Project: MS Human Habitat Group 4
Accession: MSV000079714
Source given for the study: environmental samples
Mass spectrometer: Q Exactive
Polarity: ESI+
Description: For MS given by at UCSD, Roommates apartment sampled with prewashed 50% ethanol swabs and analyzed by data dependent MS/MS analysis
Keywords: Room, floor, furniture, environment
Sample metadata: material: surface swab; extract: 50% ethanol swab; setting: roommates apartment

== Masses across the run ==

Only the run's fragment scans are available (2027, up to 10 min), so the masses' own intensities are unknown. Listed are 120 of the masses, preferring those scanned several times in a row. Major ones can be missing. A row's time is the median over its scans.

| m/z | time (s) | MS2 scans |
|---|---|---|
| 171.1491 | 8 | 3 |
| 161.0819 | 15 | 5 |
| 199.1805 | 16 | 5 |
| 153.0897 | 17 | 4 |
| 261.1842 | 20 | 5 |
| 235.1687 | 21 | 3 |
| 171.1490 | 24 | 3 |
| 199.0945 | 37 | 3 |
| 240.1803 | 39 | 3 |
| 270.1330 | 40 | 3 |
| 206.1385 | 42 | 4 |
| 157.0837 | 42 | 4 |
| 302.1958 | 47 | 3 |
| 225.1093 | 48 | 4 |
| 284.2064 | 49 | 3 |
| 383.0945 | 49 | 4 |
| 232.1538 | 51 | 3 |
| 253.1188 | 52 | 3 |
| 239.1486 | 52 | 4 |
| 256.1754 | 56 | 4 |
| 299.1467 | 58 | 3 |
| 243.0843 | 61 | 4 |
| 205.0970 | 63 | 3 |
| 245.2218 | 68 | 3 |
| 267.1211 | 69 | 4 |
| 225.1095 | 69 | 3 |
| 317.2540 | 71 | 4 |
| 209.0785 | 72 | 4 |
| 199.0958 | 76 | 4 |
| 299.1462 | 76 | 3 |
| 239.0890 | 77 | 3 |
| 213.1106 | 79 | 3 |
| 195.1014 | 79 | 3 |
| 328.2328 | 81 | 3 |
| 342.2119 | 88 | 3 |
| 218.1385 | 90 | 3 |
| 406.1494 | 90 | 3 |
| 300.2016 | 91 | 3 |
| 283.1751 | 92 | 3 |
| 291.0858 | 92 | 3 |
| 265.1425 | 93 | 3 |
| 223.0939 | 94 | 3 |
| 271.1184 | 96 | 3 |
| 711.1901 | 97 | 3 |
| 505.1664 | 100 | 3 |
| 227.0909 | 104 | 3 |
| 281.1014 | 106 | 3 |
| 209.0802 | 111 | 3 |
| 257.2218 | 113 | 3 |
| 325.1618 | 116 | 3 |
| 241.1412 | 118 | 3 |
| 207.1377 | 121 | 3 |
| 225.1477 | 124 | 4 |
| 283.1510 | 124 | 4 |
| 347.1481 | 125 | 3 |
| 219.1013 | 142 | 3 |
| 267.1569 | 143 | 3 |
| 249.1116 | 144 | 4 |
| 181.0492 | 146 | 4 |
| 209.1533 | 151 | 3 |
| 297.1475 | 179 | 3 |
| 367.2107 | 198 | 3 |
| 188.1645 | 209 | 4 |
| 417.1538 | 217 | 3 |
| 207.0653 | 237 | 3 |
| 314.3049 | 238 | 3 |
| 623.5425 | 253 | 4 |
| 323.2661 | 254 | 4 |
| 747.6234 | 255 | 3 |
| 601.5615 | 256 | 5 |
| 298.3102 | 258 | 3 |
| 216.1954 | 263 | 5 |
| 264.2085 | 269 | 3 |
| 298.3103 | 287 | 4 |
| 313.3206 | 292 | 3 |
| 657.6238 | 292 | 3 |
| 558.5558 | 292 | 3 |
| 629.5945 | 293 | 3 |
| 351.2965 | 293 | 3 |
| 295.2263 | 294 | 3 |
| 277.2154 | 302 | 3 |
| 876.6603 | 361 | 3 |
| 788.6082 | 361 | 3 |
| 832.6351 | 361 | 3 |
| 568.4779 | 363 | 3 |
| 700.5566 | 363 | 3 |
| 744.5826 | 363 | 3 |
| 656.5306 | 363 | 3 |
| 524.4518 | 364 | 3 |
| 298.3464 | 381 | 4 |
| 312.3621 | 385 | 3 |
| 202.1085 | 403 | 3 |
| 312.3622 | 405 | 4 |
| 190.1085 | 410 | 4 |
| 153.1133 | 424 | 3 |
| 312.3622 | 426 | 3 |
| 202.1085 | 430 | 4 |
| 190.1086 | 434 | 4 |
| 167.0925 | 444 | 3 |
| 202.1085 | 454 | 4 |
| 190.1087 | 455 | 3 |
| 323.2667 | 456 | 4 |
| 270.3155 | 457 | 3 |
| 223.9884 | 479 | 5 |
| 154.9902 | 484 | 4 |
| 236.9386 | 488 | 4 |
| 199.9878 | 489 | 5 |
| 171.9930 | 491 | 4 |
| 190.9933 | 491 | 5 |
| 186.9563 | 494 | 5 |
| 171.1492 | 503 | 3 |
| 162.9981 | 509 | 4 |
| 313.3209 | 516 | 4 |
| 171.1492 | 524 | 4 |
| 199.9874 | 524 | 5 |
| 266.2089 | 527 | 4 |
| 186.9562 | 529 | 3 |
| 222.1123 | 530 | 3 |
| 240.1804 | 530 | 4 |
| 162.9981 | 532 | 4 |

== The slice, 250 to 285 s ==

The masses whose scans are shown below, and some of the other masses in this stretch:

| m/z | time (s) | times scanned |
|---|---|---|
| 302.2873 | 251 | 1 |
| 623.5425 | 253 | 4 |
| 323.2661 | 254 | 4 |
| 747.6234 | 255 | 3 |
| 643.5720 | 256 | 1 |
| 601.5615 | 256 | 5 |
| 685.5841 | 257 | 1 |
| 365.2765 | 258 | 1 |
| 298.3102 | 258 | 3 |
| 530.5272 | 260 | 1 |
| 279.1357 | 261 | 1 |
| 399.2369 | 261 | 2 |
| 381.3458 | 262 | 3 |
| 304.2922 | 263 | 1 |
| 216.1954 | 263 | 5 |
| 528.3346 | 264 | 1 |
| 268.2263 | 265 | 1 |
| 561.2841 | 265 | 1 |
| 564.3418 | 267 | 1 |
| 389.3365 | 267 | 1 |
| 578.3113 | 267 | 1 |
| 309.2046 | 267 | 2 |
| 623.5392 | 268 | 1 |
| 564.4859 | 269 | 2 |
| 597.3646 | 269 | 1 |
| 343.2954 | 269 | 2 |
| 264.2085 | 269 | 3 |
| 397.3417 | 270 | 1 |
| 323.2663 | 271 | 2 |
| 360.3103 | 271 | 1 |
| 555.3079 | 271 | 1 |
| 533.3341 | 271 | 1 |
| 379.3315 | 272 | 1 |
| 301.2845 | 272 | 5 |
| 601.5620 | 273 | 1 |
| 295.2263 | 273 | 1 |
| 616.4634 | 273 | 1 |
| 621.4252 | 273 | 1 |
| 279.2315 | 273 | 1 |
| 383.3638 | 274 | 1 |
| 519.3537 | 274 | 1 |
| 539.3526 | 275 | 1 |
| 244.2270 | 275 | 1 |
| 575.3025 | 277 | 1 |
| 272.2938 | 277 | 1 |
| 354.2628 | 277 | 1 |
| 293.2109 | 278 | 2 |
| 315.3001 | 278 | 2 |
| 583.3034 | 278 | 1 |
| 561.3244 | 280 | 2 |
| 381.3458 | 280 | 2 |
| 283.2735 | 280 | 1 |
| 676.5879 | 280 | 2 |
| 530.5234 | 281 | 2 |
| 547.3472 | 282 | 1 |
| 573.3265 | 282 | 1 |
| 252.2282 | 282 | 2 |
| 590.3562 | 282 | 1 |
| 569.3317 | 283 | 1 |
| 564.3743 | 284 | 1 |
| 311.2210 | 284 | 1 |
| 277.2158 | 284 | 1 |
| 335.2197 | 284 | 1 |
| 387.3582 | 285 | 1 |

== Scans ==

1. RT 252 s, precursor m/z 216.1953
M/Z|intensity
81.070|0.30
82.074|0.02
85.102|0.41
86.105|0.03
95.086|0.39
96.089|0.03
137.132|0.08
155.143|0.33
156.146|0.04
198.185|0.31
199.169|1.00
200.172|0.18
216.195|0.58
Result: Tentatively NAE 10:0, CCCCCCCCCC(=O)NCCO or a related isomer (C12H25NO2, [M+H]+). Likely class: Organonitrogen compounds.
Peak formulas, by exact mass:
  81.070 C6H9+
  85.102 C6H13+
  95.086 C7H11+
  137.132 C10H17+
  155.143 C10H19O+ loss of C2H7NO
  198.185 C12H24NO+ loss of H2O
  199.169 C12H23O2+ loss of NH3
  216.195 precursor
Structure candidates for C12H25NO2 [M+H]+, most likely first:
  NAE 10:0, CCCCCCCCCC(=O)NCCO 0.39
  2-aminoethyl decanoate, CCCCCCCCCC(=O)OCCN 0.07
  something else 0.54

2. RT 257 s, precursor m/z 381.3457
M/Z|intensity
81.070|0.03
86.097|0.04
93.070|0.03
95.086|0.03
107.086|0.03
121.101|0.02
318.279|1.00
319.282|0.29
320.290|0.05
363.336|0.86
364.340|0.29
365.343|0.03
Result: Losses from the precursor: H2O to 363.336. Tentative formulas, best first: C23H45N2O2+, score 0.82. If C23H45N2O2+: peaks explained: 363.336 C23H43N2O+, 318.279 C21H36NO+. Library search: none.

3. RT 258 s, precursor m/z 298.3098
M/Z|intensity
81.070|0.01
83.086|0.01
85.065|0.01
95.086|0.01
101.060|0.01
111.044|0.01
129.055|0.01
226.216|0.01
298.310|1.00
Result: Best ion formula, uncertain: C19H40NO+.
Peak formulas, by exact mass:
  81.070 C6H9+
  83.086 C6H11+
  85.065 C5H9O+
  95.086 C7H11+
  226.216 C14H28NO+ loss of C5H12
  298.310 precursor

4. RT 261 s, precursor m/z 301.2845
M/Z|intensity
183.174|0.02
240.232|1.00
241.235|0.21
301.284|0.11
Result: [M+H]+ of C17H36N2O2; probably lauramidopropyl dimethylamine oxide, CCCCCCCCCCCC(=O)NCCC[N+](C)(C)[O-] or a near isomer. Likely class: Fatty Acyls.
Peak formulas, by exact mass:
  240.232 C15H30NO+ loss of C2H7NO
  301.284 precursor

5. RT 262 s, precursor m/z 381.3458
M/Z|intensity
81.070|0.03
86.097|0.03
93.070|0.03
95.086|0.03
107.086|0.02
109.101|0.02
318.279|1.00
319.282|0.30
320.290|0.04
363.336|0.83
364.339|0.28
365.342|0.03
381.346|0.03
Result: Losses from the precursor: H2O to 363.336. Tentative formulas, best first: C23H45N2O2+, score 0.81. If C23H45N2O2+: assigned product ions: 363.336 C23H43N2O+, 318.279 C21H36NO+. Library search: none.

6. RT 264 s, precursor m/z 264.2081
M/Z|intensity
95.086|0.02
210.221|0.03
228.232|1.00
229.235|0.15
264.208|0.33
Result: Best ion formula, uncertain: C14H31ClNO+.
Peak formulas, by exact mass:
  228.232 C14H30NO+ loss of HCl
  264.208 precursor

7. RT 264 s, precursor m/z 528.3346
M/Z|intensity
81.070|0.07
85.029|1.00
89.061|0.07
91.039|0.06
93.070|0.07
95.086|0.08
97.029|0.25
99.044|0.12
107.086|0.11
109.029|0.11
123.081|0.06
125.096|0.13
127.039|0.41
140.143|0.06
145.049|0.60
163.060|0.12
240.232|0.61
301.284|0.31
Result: Ion formula C24H50NO11+; adduct and structure open.
Peak formulas, by exact mass:
  81.070 C6H9+
  85.029 C4H5O2+
  91.039 C3H7O3+
  93.070 C7H9+
  95.086 C7H11+
  97.029 C5H5O2+
  99.044 C5H7O2+
  107.086 C8H11+
  109.029 C6H5O2+
  123.081 C8H11O+
  125.096 C8H13O+
  127.039 C6H7O3+
  145.049 C6H9O4+
  163.060 C6H11O5+
  240.232 C15H30NO+

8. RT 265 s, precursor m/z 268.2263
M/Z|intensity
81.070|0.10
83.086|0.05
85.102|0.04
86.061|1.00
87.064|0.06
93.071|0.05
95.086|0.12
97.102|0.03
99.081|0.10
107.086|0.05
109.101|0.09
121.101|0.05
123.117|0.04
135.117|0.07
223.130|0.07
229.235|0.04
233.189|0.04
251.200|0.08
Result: Ion formula C16H30NO2+; adduct and structure open.
Peak formulas, by exact mass:
  81.070 C6H9+
  83.086 C6H11+
  85.102 C6H13+
  86.061 C4H8NO+
  95.086 C7H11+
  99.081 C6H11O+
  107.086 C8H11+
  109.101 C8H13+
  121.101 C9H13+
  135.117 C10H15+
  233.189 C16H25O+ loss of H2O + NH3
  251.200 C16H27O2+ loss of NH3

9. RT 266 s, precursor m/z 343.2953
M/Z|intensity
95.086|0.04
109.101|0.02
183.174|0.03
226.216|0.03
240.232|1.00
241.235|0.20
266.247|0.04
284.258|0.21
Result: Ion formula C19H39N2O3+; adduct and structure open. Likely class: Carboxylic acids and derivatives.
Peak formulas, by exact mass:
  240.232 C15H30NO+
  266.247 C17H32NO+ loss of C2H7NO2
  284.258 C17H34NO2+ loss of C2H5NO

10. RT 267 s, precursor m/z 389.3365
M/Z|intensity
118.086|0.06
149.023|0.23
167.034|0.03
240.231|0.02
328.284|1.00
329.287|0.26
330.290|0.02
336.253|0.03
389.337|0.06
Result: Tentative formulas, best first: C21H45N2O4+, score 0.84. If C21H45N2O4+: fragment formulas: 328.284 C19H38NO3+, 118.086 C5H12NO2+. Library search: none.

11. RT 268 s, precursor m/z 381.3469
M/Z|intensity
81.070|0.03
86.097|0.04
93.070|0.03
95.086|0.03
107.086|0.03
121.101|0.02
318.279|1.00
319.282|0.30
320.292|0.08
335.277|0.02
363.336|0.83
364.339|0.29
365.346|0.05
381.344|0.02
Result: Level 4: C23H45N2O2+.
Peak formulas, by exact mass:
  318.279 C21H36NO+
  363.336 C23H43N2O+ loss of H2O
  381.344 precursor

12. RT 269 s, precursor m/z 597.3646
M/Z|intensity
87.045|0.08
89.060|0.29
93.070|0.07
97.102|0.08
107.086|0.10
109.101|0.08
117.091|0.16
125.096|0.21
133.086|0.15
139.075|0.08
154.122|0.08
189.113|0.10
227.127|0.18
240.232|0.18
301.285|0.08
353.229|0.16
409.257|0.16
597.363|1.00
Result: By mass alone: 154.122 C9H16NO+, 133.086 C6H13O3+, 125.096 C8H13O+, 117.091 C6H13O2+, 109.101 C8H13+, 107.086 C8H11+, 97.102 C7H13+, 93.070 C7H9+, 89.060 C4H9O2+, 87.045 C4H7O2+. Possible markers: 133.086 (polyethylene glycol unit), 89.060 (polyethylene glycol unit). No confident formula. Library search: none.

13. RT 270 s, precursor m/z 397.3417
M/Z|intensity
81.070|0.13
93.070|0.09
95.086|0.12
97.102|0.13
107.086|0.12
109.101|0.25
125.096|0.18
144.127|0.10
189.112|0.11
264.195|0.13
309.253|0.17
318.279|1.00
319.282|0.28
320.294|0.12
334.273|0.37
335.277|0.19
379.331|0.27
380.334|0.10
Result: Best ion formula, uncertain: C23H45N2O3+.
Peak formulas, by exact mass:
  81.070 C6H9+
  93.070 C7H9+
  95.086 C7H11+
  97.102 C7H13+
  107.086 C8H11+
  109.101 C8H13+
  125.096 C8H13O+
  309.253 C18H33N2O2+ loss of C5H12O
  318.279 C21H36NO+
  320.294 C21H38NO+ loss of C2H7NO2
  334.273 C21H36NO2+
  379.331 C23H43N2O2+ loss of H2O

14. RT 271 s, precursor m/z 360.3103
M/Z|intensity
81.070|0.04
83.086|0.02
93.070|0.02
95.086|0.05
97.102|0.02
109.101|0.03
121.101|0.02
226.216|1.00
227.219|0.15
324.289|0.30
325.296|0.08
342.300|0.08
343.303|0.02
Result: Ion formula C20H42NO4+; adduct and structure open.
Peak formulas, by exact mass:
  81.070 C6H9+
  95.086 C7H11+
  226.216 C14H28NO+
  324.289 C20H38NO2+ loss of 2 H2O
  342.300 C20H40NO3+ loss of H2O

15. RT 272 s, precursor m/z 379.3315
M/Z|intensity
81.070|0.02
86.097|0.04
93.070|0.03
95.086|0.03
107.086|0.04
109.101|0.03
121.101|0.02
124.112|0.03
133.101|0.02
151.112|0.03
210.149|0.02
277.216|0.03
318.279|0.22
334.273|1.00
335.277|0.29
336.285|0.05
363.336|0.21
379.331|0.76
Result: Losses from the precursor: C2H7N to 334.273. Tentative formulas, best first: C23H43N2O2+, score 0.63. If right, neutral C23H42N2O2, [M+H]+. If C23H43N2O2+: assigned ions: 334.273 C21H36NO2+, 318.279 C21H36NO+, 86.097 C5H12N+. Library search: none.

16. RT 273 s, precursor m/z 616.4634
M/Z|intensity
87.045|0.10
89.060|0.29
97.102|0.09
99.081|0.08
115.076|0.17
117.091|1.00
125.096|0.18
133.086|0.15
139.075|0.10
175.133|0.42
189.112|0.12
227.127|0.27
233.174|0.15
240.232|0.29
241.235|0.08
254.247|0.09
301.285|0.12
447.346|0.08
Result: Ion formula C30H66NO11+; adduct and structure open. Likely class: Organooxygen compounds.
Peak formulas, by exact mass:
  87.045 C4H7O2+
  89.060 C4H9O2+
  97.102 C7H13+
  99.081 C6H11O+
  115.076 C6H11O2+
  117.091 C6H13O2+
  125.096 C8H13O+
  133.086 C6H13O3+
  139.075 C8H11O2+
  175.133 C9H19O3+
  189.112 C9H17O4+
  227.127 C12H19O4+
  233.174 C12H25O4+
  240.232 C15H30NO+
  254.247 C16H32NO+

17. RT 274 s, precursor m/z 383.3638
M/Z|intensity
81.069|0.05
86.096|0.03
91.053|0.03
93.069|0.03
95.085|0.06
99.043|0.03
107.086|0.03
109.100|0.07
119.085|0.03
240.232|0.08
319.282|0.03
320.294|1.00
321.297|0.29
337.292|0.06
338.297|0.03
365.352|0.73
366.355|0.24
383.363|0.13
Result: Tentatively N-[3-(dimethylamino)propyl]-12-hydroxyoctadec-9-enamide, CCCCCCC(O)CC=CCCCCCCCC(=O)NCCCN(C)C or a related isomer (C23H46N2O2, [M+H]+). Likely class: Fatty Acyls.
Peak formulas, by exact mass:
  81.069 C6H9+
  95.085 C7H11+
  240.232 C15H30NO+
  320.294 C21H38NO+
  365.352 C23H45N2O+ loss of H2O
  383.363 precursor
Structure candidates for C23H46N2O2 [M+H]+, most likely first:
  N-[3-(dimethylamino)propyl]-12-hydroxyoctadec-9-enamide, CCCCCCC(O)CC=CCCCCCCCC(=O)NCCCN(C)C 0.40
  something else 0.60

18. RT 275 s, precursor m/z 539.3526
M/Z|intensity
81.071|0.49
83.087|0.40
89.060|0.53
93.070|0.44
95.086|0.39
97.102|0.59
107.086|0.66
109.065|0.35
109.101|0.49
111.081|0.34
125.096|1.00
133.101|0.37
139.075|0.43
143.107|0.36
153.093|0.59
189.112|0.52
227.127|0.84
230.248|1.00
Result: By mass alone: 143.107 C8H15O2+, 133.101 C10H13+, 125.096 C8H13O+, 111.081 C7H11O+, 109.101 C8H13+, 109.065 C7H9O+, 107.086 C8H11+, 97.102 C7H13+, 95.086 C7H11+, 93.070 C7H9+, 89.060 C4H9O2+. Possible markers: 89.060 (polyethylene glycol unit). Tentative formulas, best first: C25H51N2O10+, score 0.50. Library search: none.

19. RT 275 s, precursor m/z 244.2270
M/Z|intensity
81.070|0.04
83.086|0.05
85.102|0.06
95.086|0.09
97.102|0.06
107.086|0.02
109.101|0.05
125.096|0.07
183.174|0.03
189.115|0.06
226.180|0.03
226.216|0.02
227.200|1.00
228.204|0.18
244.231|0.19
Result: Ion formula C14H30NO2+; adduct and structure open. Likely class: Organonitrogen compounds.
Peak formulas, by exact mass:
  81.070 C6H9+
  83.086 C6H11+
  85.102 C6H13+
  95.086 C7H11+
  97.102 C7H13+
  109.101 C8H13+
  125.096 C8H13O+
  227.200 C14H27O2+ loss of NH3

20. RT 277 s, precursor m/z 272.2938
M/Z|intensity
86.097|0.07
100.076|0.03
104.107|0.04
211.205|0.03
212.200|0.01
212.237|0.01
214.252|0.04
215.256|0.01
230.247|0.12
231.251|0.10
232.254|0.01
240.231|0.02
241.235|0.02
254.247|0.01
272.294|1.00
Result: Ion formula C17H38NO+; adduct and structure open.
Peak formulas, by exact mass:
  86.097 C5H12N+
  104.107 C5H14NO+
  212.237 C14H30N+ loss of C3H8O
  214.252 C14H32N+ loss of C3H6O
  230.247 C14H32NO+ loss of C3H6
  272.294 precursor
Structure candidates for C17H38NO [M]+, most likely first:
  dodecyl-(2-hydroxypropyl)-dimethylazanium, CCCCCCCCCCCC[N+](C)(C)CC(C)O 0.10
  dodecyl-(3-hydroxypropyl)-dimethylazanium, CCCCCCCCCCCC[N+](C)(C)CCCO 0.03
  something else 0.87

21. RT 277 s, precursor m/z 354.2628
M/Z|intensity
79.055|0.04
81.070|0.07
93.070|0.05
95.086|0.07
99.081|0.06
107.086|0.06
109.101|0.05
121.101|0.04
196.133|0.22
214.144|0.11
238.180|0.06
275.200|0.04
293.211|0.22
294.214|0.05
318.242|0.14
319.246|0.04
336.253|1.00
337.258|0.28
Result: Tentatively the lipid NAE 18:3;O2 (C20H35NO4, [M+H]+).
Peak formulas, by exact mass:
  79.055 C6H7+
  81.070 C6H9+
  93.070 C7H9+
  95.086 C7H11+
  99.081 C6H11O+
  107.086 C8H11+
  109.101 C8H13+
  196.133 C11H18NO2+
  214.144 C11H20NO3+
  238.180 C14H24NO2+
  293.211 C18H29O3+ loss of C2H7NO
  318.242 C20H32NO2+ loss of 2 H2O
  336.253 C20H34NO3+ loss of H2O

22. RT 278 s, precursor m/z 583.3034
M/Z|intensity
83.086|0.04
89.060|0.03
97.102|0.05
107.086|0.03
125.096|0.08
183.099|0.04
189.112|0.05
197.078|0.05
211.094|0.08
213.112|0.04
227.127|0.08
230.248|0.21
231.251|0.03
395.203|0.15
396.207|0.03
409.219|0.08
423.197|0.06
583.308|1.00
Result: By mass alone: 125.096 C8H13O+, 107.086 C8H11+, 97.102 C7H13+, 89.060 C4H9O2+, 83.086 C6H11+. No confident formula. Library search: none.

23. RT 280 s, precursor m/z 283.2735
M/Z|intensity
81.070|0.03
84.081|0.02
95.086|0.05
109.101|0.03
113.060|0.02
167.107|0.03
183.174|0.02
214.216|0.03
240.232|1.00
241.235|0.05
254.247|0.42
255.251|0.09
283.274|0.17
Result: Best ion formula, uncertain: C17H35N2O+. This ion alone may not settle the call.
Peak formulas, by exact mass:
  95.086 C7H11+
  240.232 C15H30NO+ loss of C2H5N
  254.247 C16H32NO+ loss of CH3N
  283.274 precursor

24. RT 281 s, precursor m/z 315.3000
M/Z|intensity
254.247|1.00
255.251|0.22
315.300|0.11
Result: Likely formula C18H38N2O2 ([M+H]+, ion C18H39N2O2+).
Peak formulas, by exact mass:
  254.247 C16H32NO+ loss of C2H7NO
  315.300 precursor

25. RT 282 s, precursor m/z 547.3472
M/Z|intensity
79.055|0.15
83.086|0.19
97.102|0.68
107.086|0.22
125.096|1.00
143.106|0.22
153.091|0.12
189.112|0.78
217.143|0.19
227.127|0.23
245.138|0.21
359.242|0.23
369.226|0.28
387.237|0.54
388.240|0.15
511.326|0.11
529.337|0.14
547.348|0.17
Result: Likely formula C28H50O10 ([M+H]+, ion C28H51O10+).
Peak formulas, by exact mass:
  79.055 C6H7+
  83.086 C6H11+
  97.102 C7H13+
  107.086 C8H11+
  125.096 C8H13O+
  143.106 C8H15O2+
  153.091 C9H13O2+
  189.112 C9H17O4+
  217.143 C11H21O4+
  227.127 C12H19O4+
  245.138 C12H21O5+
  359.242 C19H35O6+
  369.226 C20H33O6+
  387.237 C20H35O7+
  511.326 C28H47O8+ loss of 2 H2O
  529.337 C28H49O9+ loss of H2O
  547.348 precursor

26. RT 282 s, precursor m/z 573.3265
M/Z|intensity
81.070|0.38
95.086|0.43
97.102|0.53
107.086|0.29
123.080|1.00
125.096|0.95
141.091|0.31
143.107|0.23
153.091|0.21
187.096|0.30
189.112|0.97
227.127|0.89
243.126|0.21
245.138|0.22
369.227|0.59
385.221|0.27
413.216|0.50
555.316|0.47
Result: The ion is best explained as C29H49O11+.
Peak formulas, by exact mass:
  81.070 C6H9+
  95.086 C7H11+
  97.102 C7H13+
  107.086 C8H11+
  123.080 C8H11O+
  125.096 C8H13O+
  141.091 C8H13O2+
  143.107 C8H15O2+
  153.091 C9H13O2+
  187.096 C9H15O4+
  189.112 C9H17O4+
  227.127 C12H19O4+
  245.138 C12H21O5+
  369.227 C20H33O6+
  385.221 C20H33O7+
  413.216 C21H33O8+
  555.316 C29H47O10+ loss of H2O

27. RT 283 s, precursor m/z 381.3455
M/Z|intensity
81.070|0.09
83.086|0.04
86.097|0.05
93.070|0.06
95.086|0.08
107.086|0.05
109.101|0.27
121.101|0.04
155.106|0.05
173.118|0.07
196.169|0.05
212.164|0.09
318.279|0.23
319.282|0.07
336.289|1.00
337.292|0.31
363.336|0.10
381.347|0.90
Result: Losses from the precursor: C2H7N to 336.289. By mass alone: 173.118 C9H17O3+, 109.101 C8H13+, 107.086 C8H11+, 95.086 C7H11+, 93.070 C7H9+, 86.097 C5H12N+, 81.070 C6H9+. No confident formula. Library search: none.

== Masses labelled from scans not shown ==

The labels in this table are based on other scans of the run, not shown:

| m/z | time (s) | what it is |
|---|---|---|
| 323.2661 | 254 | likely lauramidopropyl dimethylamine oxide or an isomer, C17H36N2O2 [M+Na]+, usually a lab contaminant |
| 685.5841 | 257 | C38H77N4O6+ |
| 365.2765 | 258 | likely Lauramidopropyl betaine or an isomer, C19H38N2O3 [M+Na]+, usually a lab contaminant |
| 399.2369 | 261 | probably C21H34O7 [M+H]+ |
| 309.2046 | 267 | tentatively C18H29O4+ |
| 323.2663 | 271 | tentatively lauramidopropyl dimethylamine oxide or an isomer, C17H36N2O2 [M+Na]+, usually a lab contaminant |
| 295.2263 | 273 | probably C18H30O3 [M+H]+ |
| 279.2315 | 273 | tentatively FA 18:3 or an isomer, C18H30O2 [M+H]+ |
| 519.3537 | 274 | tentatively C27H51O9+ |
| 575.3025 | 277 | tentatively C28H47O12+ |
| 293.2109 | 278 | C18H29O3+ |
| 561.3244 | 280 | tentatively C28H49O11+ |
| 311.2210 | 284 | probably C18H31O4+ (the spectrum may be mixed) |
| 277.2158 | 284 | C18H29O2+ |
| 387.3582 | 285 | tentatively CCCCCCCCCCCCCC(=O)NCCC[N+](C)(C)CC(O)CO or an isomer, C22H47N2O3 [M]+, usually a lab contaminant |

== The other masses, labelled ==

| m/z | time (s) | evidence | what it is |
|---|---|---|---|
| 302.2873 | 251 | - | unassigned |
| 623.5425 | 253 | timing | probably [2M+Na]+ of the molecule that gives 323.2661 (likely lauramidopropyl dimethylamine oxide or an isomer), usually a lab contaminant |
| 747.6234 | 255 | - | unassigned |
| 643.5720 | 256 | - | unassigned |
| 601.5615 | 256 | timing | probably [2M+H]+ of the molecule that gives 323.2661 (likely lauramidopropyl dimethylamine oxide or an isomer), usually a lab contaminant |
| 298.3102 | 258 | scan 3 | tentatively C19H40NO+ |
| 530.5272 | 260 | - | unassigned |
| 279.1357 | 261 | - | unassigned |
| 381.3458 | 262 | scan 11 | C23H45N2O2+ |
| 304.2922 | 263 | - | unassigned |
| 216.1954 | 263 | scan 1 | tentatively NAE 10:0 or an isomer, C12H25NO2 [M+H]+ |
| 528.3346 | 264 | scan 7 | C24H50NO11+ |
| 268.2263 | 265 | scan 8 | C16H30NO2+ |
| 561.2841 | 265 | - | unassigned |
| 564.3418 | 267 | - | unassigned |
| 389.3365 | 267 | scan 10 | unassigned |
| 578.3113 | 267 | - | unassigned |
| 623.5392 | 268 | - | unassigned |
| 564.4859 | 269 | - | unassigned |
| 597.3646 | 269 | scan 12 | unassigned |
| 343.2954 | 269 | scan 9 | C19H39N2O3+ |
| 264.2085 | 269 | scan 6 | tentatively C14H31ClNO+ |
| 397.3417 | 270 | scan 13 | tentatively C23H45N2O3+ |
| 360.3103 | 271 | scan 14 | C20H42NO4+ |
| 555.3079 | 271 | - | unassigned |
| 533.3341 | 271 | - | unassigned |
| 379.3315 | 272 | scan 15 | unassigned |
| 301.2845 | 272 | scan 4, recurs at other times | likely lauramidopropyl dimethylamine oxide or an isomer, C17H36N2O2 [M+H]+, usually a lab contaminant (perhaps background, or a peak's tail) |
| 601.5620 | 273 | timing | probably [2M+H]+ of the molecule that gives 323.2663 (tentatively lauramidopropyl dimethylamine oxide or an isomer), usually a lab contaminant |
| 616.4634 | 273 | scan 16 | C30H66NO11+ |
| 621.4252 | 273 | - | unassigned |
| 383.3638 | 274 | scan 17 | tentatively N-[3-(dimethylamino)propyl]-12-hydroxyoctadec-9-enamide or an isomer, C23H46N2O2 [M+H]+, usually a lab contaminant |
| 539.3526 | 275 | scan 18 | unassigned |
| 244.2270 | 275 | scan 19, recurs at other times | C14H30NO2+ (perhaps background, or a peak's tail) |
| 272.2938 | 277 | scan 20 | C17H38NO+ |
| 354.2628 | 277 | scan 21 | tentatively NAE 18:3;O2, C20H35NO4 [M+H]+ |
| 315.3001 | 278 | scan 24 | probably C18H38N2O2 [M+H]+ |
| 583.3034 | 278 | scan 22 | unassigned |
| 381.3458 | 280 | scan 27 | unassigned |
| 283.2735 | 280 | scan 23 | tentatively C17H35N2O+ |
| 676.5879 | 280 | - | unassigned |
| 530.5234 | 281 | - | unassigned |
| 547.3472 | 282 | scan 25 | probably C28H50O10 [M+H]+ |
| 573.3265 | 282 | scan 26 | C29H49O11+ |
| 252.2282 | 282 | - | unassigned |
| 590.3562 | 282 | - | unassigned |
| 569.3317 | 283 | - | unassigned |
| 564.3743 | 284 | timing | probably [M+NH4]+ of the molecule that gives 547.3472 (C28H50O10) |
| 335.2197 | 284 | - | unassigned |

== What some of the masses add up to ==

- At 254 s, 3 masses probably come from one molecule, likely lauramidopropyl dimethylamine oxide or an isomer (C17H36N2O2), usually a lab contaminant: 323.2661 [M+Na]+, 601.5615 [2M+H]+ and 623.5425 [2M+Na]+.
- At 271 s, 2 masses probably come from one molecule, tentatively lauramidopropyl dimethylamine oxide or an isomer (C17H36N2O2), usually a lab contaminant: 323.2663 [M+Na]+ and 601.5620 [2M+H]+.
- At 282 s, 2 masses probably come from one molecule, C28H50O10: 547.3472 [M+H]+ and 564.3743 [M+NH4]+.